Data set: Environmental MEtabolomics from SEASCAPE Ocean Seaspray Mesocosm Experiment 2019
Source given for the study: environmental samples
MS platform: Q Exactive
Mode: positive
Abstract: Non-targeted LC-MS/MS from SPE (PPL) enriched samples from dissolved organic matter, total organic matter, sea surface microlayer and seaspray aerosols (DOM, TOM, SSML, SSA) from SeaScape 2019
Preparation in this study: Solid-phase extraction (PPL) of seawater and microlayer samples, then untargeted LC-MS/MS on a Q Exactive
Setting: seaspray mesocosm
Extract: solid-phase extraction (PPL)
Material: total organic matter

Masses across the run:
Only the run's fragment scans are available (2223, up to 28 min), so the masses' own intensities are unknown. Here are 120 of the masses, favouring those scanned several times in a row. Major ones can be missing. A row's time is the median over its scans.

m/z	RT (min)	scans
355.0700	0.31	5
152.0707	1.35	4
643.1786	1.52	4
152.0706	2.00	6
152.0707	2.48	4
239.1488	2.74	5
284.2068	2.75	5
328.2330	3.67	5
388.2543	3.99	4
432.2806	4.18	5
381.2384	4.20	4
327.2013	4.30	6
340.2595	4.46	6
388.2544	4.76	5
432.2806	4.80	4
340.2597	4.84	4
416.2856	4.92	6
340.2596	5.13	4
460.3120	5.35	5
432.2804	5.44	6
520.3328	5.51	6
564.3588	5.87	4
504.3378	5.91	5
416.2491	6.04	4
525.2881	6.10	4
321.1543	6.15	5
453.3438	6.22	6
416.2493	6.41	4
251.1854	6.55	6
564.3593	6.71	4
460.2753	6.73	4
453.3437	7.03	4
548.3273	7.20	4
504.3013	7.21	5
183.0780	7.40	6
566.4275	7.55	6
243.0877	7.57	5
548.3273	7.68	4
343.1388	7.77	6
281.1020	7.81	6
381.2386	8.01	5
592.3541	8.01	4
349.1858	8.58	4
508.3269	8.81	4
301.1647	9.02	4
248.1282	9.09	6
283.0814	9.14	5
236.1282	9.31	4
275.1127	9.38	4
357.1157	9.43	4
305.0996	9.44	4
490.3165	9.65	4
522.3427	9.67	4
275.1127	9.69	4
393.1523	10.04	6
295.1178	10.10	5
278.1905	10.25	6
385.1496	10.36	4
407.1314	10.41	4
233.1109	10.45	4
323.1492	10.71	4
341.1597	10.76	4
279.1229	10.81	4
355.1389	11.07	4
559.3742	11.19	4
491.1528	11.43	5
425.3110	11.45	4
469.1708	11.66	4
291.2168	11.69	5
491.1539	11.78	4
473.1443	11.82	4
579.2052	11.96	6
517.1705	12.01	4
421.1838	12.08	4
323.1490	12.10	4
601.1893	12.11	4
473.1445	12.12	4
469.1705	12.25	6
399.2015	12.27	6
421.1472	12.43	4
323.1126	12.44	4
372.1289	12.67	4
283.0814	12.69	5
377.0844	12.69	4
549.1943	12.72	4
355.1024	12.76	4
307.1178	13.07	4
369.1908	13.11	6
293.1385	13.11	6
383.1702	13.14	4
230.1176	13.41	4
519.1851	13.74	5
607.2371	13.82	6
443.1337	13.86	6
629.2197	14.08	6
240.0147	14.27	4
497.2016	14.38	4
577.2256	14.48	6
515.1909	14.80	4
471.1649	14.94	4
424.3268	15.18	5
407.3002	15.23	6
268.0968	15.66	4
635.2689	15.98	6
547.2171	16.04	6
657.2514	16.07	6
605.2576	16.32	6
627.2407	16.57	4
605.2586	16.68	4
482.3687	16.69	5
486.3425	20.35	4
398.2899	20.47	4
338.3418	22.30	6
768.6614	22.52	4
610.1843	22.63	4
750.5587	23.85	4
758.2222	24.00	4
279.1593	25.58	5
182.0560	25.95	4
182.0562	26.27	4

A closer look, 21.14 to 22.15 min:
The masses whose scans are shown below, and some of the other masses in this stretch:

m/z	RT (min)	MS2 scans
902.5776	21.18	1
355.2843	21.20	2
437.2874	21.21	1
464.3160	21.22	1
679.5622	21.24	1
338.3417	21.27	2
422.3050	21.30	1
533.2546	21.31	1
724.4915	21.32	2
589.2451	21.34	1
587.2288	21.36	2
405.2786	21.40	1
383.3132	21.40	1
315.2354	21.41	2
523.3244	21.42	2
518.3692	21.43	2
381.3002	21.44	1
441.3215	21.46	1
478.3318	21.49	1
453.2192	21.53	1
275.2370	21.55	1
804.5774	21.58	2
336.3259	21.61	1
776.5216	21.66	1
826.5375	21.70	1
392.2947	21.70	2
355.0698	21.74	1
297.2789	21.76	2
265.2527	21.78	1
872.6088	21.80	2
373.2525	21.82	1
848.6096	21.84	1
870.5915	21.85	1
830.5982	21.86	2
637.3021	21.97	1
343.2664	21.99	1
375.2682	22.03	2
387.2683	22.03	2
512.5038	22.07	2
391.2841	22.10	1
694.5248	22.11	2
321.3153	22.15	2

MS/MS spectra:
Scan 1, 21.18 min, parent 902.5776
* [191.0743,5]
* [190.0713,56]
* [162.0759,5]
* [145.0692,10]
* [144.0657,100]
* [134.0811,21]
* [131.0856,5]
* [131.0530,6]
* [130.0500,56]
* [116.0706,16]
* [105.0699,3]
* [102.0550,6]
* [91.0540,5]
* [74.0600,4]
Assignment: Best ion formula, uncertain: C55H76N5O6+. This ion alone may not settle the call.
Annotated peaks: 74.0600 C3H8NO+ | 91.0540 C7H7+ | 102.0550 C4H8NO2+ | 116.0706 C5H10NO2+ | 130.0500 C5H8NO3+ | 131.0856 C10H11+ | 134.0811 C5H12NO3+ | 144.0657 C6H10NO3+ | 162.0759 C6H12NO4+ | 190.0713 C7H12NO5+

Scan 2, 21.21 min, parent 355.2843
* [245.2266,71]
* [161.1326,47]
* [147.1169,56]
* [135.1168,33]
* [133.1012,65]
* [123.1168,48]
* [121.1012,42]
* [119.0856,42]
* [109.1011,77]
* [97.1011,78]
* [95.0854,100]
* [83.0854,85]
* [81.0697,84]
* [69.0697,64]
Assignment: Likely formula C21H38O4 ([M+H]+, ion C21H39O4+).
Annotated peaks: 69.0697 C5H9+ | 81.0697 C6H9+ | 83.0854 C6H11+ | 95.0854 C7H11+ | 97.1011 C7H13+ | 109.1011 C8H13+ | 119.0856 C9H11+ | 121.1012 C9H13+ | 123.1168 C9H15+ | 133.1012 C10H13+ | 135.1168 C10H15+ | 147.1169 C11H15+ | 161.1326 C12H17+ | 245.2266 C18H29+

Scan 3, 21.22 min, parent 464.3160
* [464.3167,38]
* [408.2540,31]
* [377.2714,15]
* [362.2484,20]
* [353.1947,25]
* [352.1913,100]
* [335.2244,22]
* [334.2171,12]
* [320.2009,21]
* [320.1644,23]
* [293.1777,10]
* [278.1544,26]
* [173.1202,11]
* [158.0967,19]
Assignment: Ion formula C30H42NO3+; adduct and structure open.
Annotated peaks: 158.0967 C11H12N+ | 173.1202 C12H15N+• | 278.1544 C19H20NO+ | 293.1777 C20H23NO+• | 320.1644 C21H22NO2+ | 320.2009 C22H26NO+ | 334.2171 C23H28NO+ | 335.2244 C23H29NO+• | 352.1913 C22H26NO3+ | 362.2484 C25H32NO+ | 377.2714 C26H35NO+• | 408.2540 C26H34NO3+ | 464.3167 precursor

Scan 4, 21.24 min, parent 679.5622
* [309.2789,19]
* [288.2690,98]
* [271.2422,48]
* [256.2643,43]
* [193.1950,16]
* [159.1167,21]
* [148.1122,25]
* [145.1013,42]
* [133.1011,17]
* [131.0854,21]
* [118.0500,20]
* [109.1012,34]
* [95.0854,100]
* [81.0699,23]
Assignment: Tentative formulas, best first: C40H75N2O6+ 0.66. Under C40H75N2O6+: assigned product ions: 309.2789 C20H37O2+, 288.2690 C20H34N+, 271.2422 C20H31+, 256.2643 C16H34NO+, 193.1950 C14H25+, 159.1167 C12H15+, 148.1122 C10H14N+, 145.1013 C11H13+, 133.1011 C10H13+, 131.0854 C10H11+, 118.0500 C4H8NO3+, 109.1012 C8H13+, 95.0854 C7H11+, 81.0699 C6H9+.

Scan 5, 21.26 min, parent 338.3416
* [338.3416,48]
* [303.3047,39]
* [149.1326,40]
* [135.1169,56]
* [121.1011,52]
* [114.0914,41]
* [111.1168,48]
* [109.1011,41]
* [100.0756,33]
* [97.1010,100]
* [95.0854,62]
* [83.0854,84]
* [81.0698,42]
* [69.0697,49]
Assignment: Likely formula C22H43NO ([M+H]+, ion C22H44NO+).
Annotated peaks: 69.0697 C5H9+ | 81.0698 C6H9+ | 83.0854 C6H11+ | 95.0854 C7H11+ | 97.1010 C7H13+ | 100.0756 C5H10NO+ | 109.1011 C8H13+ | 111.1168 C8H15+ | 114.0914 C6H12NO+ | 121.1011 C9H13+ | 135.1169 C10H15+ | 149.1326 C11H17+ | 303.3047 C22H39+ | 338.3416 precursor

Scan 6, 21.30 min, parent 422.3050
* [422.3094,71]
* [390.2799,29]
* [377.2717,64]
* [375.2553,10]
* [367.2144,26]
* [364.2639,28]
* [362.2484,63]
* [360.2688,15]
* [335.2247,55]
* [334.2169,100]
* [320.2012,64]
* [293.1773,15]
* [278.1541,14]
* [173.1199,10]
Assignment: Tentative formulas, best first: C28H40NO2+ 0.84. If right, neutral C28H39NO2, [M+H]+. Under C28H40NO2+: fragments: 390.2799 C27H36NO+, 364.2639 C25H34NO+, 362.2484 C25H32NO+, 360.2688 C26H34N+, 334.2169 C23H28NO+, 320.2012 C22H26NO+, 278.1541 C19H20NO+.

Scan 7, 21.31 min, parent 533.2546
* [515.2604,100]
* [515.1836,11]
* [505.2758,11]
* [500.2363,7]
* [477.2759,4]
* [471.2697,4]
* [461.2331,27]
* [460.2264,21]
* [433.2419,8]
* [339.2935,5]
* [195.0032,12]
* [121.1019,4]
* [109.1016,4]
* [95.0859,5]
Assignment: Best ion formula, uncertain: C33H33N4O3+. A better scan would help confirm this.

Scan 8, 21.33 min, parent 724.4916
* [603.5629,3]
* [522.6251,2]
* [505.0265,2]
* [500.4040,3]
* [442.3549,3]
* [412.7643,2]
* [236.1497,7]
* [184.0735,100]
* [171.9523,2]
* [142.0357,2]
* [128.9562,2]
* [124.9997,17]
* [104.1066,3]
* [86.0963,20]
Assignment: PC 32:5, C40H70NO8P, [M+H]+; phosphatidylcholine by its class-specific fragments.
Annotated peaks: 86.0963 C5H12N+ | 124.9997 C2H6O4P+ | 184.0735 C5H15NO4P+ | 236.1497 C10H22NO5+

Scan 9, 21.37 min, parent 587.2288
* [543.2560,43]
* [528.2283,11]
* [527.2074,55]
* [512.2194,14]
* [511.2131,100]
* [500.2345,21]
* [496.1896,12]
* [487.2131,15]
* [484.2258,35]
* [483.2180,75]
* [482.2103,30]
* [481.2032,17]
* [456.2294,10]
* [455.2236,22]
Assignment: Best ion formula, uncertain: C35H31N4O5+.
Annotated peaks: 455.2236 C31H27N4+ | 482.2103 C34H28NO2+ | 483.2180 C32H27N4O+ | 487.2131 C31H27N4O2+ | 496.1896 C34H26NO3+ | 500.2345 C33H30N3O2+ | 511.2131 C33H27N4O2+ | 527.2074 C33H27N4O3+ | 528.2283 C34H30N3O3+

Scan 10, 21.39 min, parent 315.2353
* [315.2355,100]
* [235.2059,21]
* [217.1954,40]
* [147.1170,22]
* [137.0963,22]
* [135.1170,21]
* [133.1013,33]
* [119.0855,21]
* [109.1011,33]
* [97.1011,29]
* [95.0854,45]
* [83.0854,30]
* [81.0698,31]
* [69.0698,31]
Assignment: Tentative formulas, best first: C18H35O2S+ 0.89. Under C18H35O2S+: fragments: 235.2059 C16H27O+, 217.1954 C16H25+, 147.1170 C11H15+, 137.0963 C9H13O+, 135.1170 C10H15+, 133.1013 C10H13+, 119.0855 C9H11+, 109.1011 C8H13+, 97.1011 C7H13+, 95.0854 C7H11+, 83.0854 C6H11+, 81.0698 C6H9+, 69.0698 C5H9+.

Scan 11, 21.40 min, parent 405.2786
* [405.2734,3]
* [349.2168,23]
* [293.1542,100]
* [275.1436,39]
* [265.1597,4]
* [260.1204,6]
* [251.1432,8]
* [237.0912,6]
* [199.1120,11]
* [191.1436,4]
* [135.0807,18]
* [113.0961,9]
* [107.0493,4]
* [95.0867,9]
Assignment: Best ion formula, uncertain: C28H37O2+.
Annotated peaks: 113.0961 C7H13O+ | 135.0807 C9H11O+ | 191.1436 C13H19O+ | 199.1120 C14H15O+ | 237.0912 C16H13O2+ | 251.1432 C18H19O+ | 275.1436 C20H19O+ | 293.1542 C20H21O2+ | 349.2168 C24H29O2+

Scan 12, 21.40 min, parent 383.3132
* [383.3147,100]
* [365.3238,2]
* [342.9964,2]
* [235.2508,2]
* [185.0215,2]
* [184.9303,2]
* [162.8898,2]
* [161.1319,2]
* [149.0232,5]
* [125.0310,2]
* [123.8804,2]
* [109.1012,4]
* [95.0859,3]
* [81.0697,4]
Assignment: Best ion formula, uncertain: C21H44NaO4+. This ion alone may not settle the call.

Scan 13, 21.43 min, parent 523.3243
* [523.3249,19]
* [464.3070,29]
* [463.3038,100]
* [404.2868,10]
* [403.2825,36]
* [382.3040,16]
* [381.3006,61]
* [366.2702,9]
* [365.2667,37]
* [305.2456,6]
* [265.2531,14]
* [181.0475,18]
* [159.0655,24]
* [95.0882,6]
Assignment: Likely formula C27H48O8 ([M+Na]+, ion C27H48NaO8+).
Annotated peaks: 159.0655 C7H11O4+ | 181.0475 C7H10NaO4+ | 265.2531 C18H33O+ | 305.2456 C18H34NaO2+ | 365.2667 C20H38NaO4+ | 381.3006 C23H41O4+ | 403.2825 C23H40NaO4+ | 463.3038 C25H44NaO6+ | 523.3249 precursor

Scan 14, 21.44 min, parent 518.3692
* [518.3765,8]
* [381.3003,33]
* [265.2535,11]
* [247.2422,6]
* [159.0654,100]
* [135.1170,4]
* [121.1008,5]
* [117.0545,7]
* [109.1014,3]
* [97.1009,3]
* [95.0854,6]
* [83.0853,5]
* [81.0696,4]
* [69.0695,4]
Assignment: Elutes with scan 13, and the two masses fit one molecule, C27H48O8, as [M+Na]+ there and [M+NH4]+ here. The ion is then C27H52NO8+.
Annotated peaks: 81.0696 C6H9+ | 83.0853 C6H11+ | 95.0854 C7H11+ | 117.0545 C5H9O3+ | 121.1008 C9H13+ | 135.1170 C10H15+ | 159.0654 C7H11O4+ | 247.2422 C18H31+ | 381.3003 C23H41O4+
Candidates for C27H48O8 [M+NH4]+, with the chance of each: 2,3-diacetyloxypropyl 12-acetyloxyoctadecanoate, CCCCCCC(CCCCCCCCCCC(=O)OCC(COC(C)=O)OC(C)=O)OC(C)=O: 0.45 | 1,3-diacetyloxypropan-2-yl 12-acetyloxyoctadecanoate, CCCCCCC(CCCCCCCCCCC(=O)OC(COC(C)=O)COC(C)=O)OC(C)=O: 0.07 | CCCCCCCC(CCCCCCCCCC(=O)OCC(COC(C)=O)OC(C)=O)OC(C)=O: 0.06 | 2,3-diacetyloxypropyl 9-acetyloxyoctadecanoate, CCCCCCCCCC(CCCCCCCC(=O)OCC(COC(C)=O)OC(C)=O)OC(C)=O: 0.04 | 1,3-diacetyloxypropan-2-yl 10-acetyloxyoctadecanoate, CCCCCCCCC(CCCCCCCCC(=O)OC(COC(C)=O)COC(C)=O)OC(C)=O: 0.03 | other: 0.35

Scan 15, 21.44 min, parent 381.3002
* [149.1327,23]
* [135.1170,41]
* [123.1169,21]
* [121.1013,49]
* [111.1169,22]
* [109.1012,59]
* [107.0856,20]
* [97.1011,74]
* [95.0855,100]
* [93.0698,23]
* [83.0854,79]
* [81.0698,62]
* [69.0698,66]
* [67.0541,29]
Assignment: Ion formula C23H41O4+; adduct and structure open.
Annotated peaks: 67.0541 C5H7+ | 69.0698 C5H9+ | 81.0698 C6H9+ | 83.0854 C6H11+ | 93.0698 C7H9+ | 95.0855 C7H11+ | 97.1011 C7H13+ | 107.0856 C8H11+ | 109.1012 C8H13+ | 111.1169 C8H15+ | 121.1013 C9H13+ | 123.1169 C9H15+ | 135.1170 C10H15+ | 149.1327 C11H17+

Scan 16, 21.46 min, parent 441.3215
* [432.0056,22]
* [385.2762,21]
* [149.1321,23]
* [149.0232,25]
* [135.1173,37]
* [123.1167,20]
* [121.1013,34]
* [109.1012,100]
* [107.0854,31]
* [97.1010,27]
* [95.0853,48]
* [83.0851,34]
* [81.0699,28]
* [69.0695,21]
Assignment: Best ion formula, uncertain: C25H45O6+.
Annotated peaks: 69.0695 C5H9+ | 81.0699 C6H9+ | 83.0851 C6H11+ | 95.0853 C7H11+ | 97.1010 C7H13+ | 107.0854 C8H11+ | 109.1012 C8H13+ | 121.1013 C9H13+ | 123.1167 C9H15+ | 135.1173 C10H15+ | 149.0232 C8H5O3+ | 149.1321 C11H17+

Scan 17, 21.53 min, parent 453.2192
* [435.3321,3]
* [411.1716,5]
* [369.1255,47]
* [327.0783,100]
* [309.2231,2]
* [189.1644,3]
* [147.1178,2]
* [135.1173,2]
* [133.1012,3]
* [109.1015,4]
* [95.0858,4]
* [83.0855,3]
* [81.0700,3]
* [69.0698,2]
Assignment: Likely formula C27H33O4P ([M+H]+, ion C27H34O4P+).
Annotated peaks: 327.0783 C18H16O4P+ | 369.1255 C21H22O4P+ | 411.1716 C24H28O4P+
Candidates for C27H33O4P [M+H]+, with the chance of each: Tris(4-isopropylphenyl) phosphate, CC(C)c1ccc(OP(=O)(Oc2ccc(C(C)C)cc2)Oc2ccc(C(C)C)cc2)cc1: 0.23 | Tris(2-isopropylphenyl) phosphate, CC(C)c1ccccc1OP(=O)(Oc1ccccc1C(C)C)Oc1ccccc1C(C)C: 0.11 | other: 0.66

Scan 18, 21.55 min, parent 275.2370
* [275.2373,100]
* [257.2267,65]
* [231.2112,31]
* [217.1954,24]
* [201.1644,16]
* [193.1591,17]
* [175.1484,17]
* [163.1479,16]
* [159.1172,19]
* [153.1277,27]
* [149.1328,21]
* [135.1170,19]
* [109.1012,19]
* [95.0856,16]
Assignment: Level 3: related to the [M+H-2H2O]+ ion of 5-hydroxyculmorin, CC1(C)C(O)CCC2(C)C3C(O)CC2(C)C(O)C31, with +C4H8 (+56.0626 Da). That gives C19H31O+. The scaffold is a hypothesis.
Annotated peaks: 95.0856 C7H11+ | 109.1012 C8H13+ | 135.1170 C10H15+ | 149.1328 C11H17+ | 153.1277 C10H17O+ | 159.1172 C12H15+ | 163.1479 C12H19+ | 175.1484 C13H19+ | 193.1591 C13H21O+ | 201.1644 C15H21+ | 217.1954 C16H25+ | 231.2112 C17H27+ | 257.2267 C19H29+ | 275.2373 precursor

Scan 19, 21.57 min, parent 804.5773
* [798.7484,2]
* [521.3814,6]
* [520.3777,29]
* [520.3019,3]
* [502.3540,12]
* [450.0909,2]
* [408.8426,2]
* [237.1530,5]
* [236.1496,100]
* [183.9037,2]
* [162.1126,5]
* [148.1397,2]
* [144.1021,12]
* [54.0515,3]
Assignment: Fragments are those of a DGTS or DGTA betaine lipid. Mass fits DGTS 40:10, C50H77NO7, as [M+H]+. Sum composition; the individual chains are not resolved.
Annotated peaks: 144.1021 C7H14NO2+ | 162.1126 C7H16NO3+ | 236.1496 C10H22NO5+ | 502.3540 C30H48NO5+ | 520.3777 C34H50NO3+

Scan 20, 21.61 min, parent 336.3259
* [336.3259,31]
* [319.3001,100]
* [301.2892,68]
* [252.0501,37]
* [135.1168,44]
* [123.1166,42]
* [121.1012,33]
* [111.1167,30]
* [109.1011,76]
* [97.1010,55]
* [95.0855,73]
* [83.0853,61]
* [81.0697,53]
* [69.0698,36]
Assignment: Likely formula C22H41NO ([M+H]+, ion C22H42NO+).
Annotated peaks: 69.0698 C5H9+ | 81.0697 C6H9+ | 83.0853 C6H11+ | 95.0855 C7H11+ | 97.1010 C7H13+ | 109.1011 C8H13+ | 111.1167 C8H15+ | 121.1012 C9H13+ | 123.1166 C9H15+ | 135.1168 C10H15+ | 301.2892 C22H37+ | 319.3001 C22H39O+ | 336.3259 precursor

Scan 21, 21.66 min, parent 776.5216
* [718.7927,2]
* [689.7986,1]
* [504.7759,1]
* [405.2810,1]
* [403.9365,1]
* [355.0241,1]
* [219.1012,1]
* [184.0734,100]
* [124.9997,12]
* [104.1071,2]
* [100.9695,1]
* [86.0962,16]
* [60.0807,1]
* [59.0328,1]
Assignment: Lipid: PC 36:7 (C44H74NO8P, [M+H]+).
Annotated peaks: 86.0962 C5H12N+ | 124.9997 C2H6O4P+ | 184.0734 C5H15NO4P+

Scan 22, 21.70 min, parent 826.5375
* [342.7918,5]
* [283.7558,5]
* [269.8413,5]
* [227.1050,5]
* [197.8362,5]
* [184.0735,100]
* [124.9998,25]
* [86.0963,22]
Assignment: Fragments are those of a phosphatidylcholine. Mass fits PC 40:10, C48H76NO8P, as [M+H]+. Sum composition; the individual chains are not resolved.
Annotated peaks: 86.0963 C5H12N+ | 124.9998 C2H6O4P+ | 184.0735 C5H15NO4P+ | 227.1050 C8H20O5P+

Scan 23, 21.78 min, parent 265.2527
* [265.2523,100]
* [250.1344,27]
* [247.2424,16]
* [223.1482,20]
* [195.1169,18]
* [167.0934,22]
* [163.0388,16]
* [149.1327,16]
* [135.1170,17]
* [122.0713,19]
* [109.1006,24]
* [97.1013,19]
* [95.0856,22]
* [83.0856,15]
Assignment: Ion formula C18H33O+; adduct and structure open.

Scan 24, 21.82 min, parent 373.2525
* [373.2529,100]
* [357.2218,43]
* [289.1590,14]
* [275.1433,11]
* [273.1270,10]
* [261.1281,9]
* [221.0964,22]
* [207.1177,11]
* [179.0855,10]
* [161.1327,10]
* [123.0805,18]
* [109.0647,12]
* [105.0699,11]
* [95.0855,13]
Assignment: Tentative formulas, best first: C27H33O+ 0.90. Under C27H33O+: assigned ions: 357.2218 C26H29O+, 289.1590 C21H21O+, 275.1433 C20H19O+, 273.1270 C20H17O+, 261.1281 C19H17O+, 221.0964 C16H13O+, 207.1177 C16H15+, 179.0855 C14H11+, 161.1327 C12H17+, 123.0805 C8H11O+, 109.0647 C7H9O+, 105.0699 C8H9+, 95.0855 C7H11+.

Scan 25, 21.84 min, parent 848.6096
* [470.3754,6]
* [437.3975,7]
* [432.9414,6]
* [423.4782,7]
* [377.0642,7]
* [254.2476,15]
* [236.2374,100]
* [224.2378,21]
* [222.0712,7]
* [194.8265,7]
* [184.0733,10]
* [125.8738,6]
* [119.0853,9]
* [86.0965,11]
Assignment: Likely the lipid Hex2Cer 33:1;O2 (C45H85NO13, [M+H]+).
Annotated peaks: 86.0965 C5H12N+ | 119.0853 C9H11+ | 224.2378 C15H30N+ | 236.2374 C16H30N+ | 254.2476 C16H32NO+ | 437.3975 C28H53O3+

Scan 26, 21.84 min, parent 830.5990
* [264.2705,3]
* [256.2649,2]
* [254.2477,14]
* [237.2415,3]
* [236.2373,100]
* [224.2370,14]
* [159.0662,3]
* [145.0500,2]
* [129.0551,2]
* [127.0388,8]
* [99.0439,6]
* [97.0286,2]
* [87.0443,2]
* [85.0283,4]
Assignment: Likely formula C45H85NO13 ([M+H-H2O]+, ion C45H84NO12+).
Annotated peaks: 85.0283 C4H5O2+ | 99.0439 C5H7O2+ | 127.0388 C6H7O3+ | 224.2370 C15H30N+ | 236.2373 C16H30N+ | 254.2477 C16H32NO+

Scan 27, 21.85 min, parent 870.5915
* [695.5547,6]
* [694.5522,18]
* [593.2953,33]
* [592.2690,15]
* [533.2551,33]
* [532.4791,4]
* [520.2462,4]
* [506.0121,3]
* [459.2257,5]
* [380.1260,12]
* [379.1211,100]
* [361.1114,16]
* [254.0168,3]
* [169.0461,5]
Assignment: Elutes with scan 25, and the two masses fit one molecule, C45H85NO13, as [M+H]+ there and [M+Na]+ here. Likely the lipid Hex2Cer 33:1;O2 (C45H85NO13, [M+Na]+). This ion alone may not settle the call.
Annotated peaks: 169.0461 C6H10NaO4+ | 361.1114 C13H22NaO10+ | 379.1211 C13H24NaO11+ | 533.2551 C23H42NaO12+

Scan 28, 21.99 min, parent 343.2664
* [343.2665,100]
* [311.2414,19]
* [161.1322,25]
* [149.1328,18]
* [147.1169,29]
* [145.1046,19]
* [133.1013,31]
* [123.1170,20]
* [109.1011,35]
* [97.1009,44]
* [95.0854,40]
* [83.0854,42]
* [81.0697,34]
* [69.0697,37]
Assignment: Best ion formula, uncertain: C20H39O2S+.
Annotated peaks: 69.0697 C5H9+ | 81.0697 C6H9+ | 83.0854 C6H11+ | 95.0854 C7H11+ | 97.1009 C7H13+ | 109.1011 C8H13+ | 123.1170 C9H15+ | 133.1013 C10H13+ | 145.1046 C8H17S+ | 147.1169 C11H15+ | 149.1328 C11H17+ | 161.1322 C12H17+ | 343.2665 precursor

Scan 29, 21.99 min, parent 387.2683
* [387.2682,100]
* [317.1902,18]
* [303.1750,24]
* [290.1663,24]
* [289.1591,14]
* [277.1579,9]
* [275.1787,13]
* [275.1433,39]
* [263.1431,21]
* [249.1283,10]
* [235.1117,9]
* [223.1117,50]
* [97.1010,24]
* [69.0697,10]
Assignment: Level 4: C28H35O+.
Annotated peaks: 69.0697 C5H9+ | 97.1010 C7H13+ | 223.1117 C16H15O+ | 235.1117 C17H15O+ | 249.1283 C18H17O+ | 263.1431 C19H19O+ | 275.1433 C20H19O+ | 275.1787 C21H23+ | 277.1579 C20H21O+ | 289.1591 C21H21O+ | 290.1663 C21H22O+• | 303.1750 C22H23O+ | 317.1902 C23H25O+ | 387.2682 precursor

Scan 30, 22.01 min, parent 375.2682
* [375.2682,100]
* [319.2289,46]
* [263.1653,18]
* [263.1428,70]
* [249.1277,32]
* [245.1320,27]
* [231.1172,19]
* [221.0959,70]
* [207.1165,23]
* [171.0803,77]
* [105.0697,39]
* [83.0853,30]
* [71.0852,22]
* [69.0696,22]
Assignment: Best ion formula, uncertain: C27H35O+.
Annotated peaks: 69.0696 C5H9+ | 71.0852 C5H11+ | 83.0853 C6H11+ | 105.0697 C8H9+ | 171.0803 C12H11O+ | 207.1165 C16H15+ | 221.0959 C16H13O+ | 231.1172 C18H15+ | 245.1320 C19H17+ | 249.1277 C18H17O+ | 263.1428 C19H19O+ | 375.2682 precursor

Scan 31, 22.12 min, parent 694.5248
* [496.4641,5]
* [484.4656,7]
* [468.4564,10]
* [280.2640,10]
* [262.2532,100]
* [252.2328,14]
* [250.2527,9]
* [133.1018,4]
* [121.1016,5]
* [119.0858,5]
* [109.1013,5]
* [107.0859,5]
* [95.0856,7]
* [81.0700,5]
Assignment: A weak lead: HexCer 34:4;O2, C40H71NO8, [M+H]+.
Annotated peaks: 81.0700 C6H9+ | 95.0856 C7H11+ | 107.0859 C8H11+ | 109.1013 C8H13+ | 119.0858 C9H11+ | 121.1016 C9H13+ | 133.1018 C10H13+ | 250.2527 C17H32N+ | 252.2328 C16H30NO+ | 262.2532 C18H32N+ | 280.2640 C18H34NO+ | 468.4564 C33H58N+

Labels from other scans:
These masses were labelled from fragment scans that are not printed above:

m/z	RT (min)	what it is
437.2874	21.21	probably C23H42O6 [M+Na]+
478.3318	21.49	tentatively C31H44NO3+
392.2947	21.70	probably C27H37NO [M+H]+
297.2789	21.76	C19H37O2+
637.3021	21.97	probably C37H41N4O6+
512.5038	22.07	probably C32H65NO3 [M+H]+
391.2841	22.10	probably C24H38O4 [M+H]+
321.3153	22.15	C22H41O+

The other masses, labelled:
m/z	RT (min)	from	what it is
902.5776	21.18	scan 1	tentatively C55H76N5O6+
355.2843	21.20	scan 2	probably C21H38O4 [M+H]+
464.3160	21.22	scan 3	C30H42NO3+
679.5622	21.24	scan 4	unlabelled
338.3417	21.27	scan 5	probably C22H43NO [M+H]+
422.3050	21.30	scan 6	unlabelled
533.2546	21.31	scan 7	tentatively C33H33N4O3+
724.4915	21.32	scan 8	PC 32:5, C40H70NO8P [M+H]+
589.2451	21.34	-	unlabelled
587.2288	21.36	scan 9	tentatively C35H31N4O5+
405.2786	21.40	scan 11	tentatively C28H37O2+
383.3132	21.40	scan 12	tentatively C21H44NaO4+
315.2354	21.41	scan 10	unlabelled
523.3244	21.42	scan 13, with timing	probably [M+Na]+ of the molecule that gives 518.3692 (C27H48O8)
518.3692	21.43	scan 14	probably C27H48O8 [M+NH4]+
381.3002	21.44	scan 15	C23H41O4+
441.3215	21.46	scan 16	tentatively C25H45O6+
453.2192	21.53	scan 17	probably C27H33O4P [M+H]+
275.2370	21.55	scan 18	C19H31O+
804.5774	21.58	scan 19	DGTS 40:10, C50H77NO7 [M+H]+
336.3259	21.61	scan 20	probably C22H41NO [M+H]+
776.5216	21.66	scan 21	PC 36:7, C44H74NO8P [M+H]+
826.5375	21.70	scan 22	PC 40:10, C48H76NO8P [M+H]+
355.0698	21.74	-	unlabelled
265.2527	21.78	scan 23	probably C18H33O+
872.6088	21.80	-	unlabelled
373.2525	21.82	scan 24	unlabelled
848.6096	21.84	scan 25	likely Hex2Cer 33:1;O2, C45H85NO13 [M+H]+
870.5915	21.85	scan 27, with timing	probably [M+Na]+ of the molecule that gives 848.6096 (likely Hex2Cer 33:1;O2)
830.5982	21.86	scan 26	probably C45H85NO13 [M+H-H2O]+
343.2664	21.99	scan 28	tentatively C20H39O2S+
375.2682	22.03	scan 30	tentatively C27H35O+
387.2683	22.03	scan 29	C28H35O+
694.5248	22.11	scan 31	tentatively HexCer 34:4;O2, C40H71NO8 [M+H]+

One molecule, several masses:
- At 21.43 min, 2 masses probably come from one molecule, C27H48O8: 518.3692 [M+NH4]+ and 523.3244 [M+Na]+.
- At 21.84 min, 2 masses probably come from one molecule, likely Hex2Cer 33:1;O2 (C45H85NO13): 848.6096 [M+H]+ and 870.5915 [M+Na]+.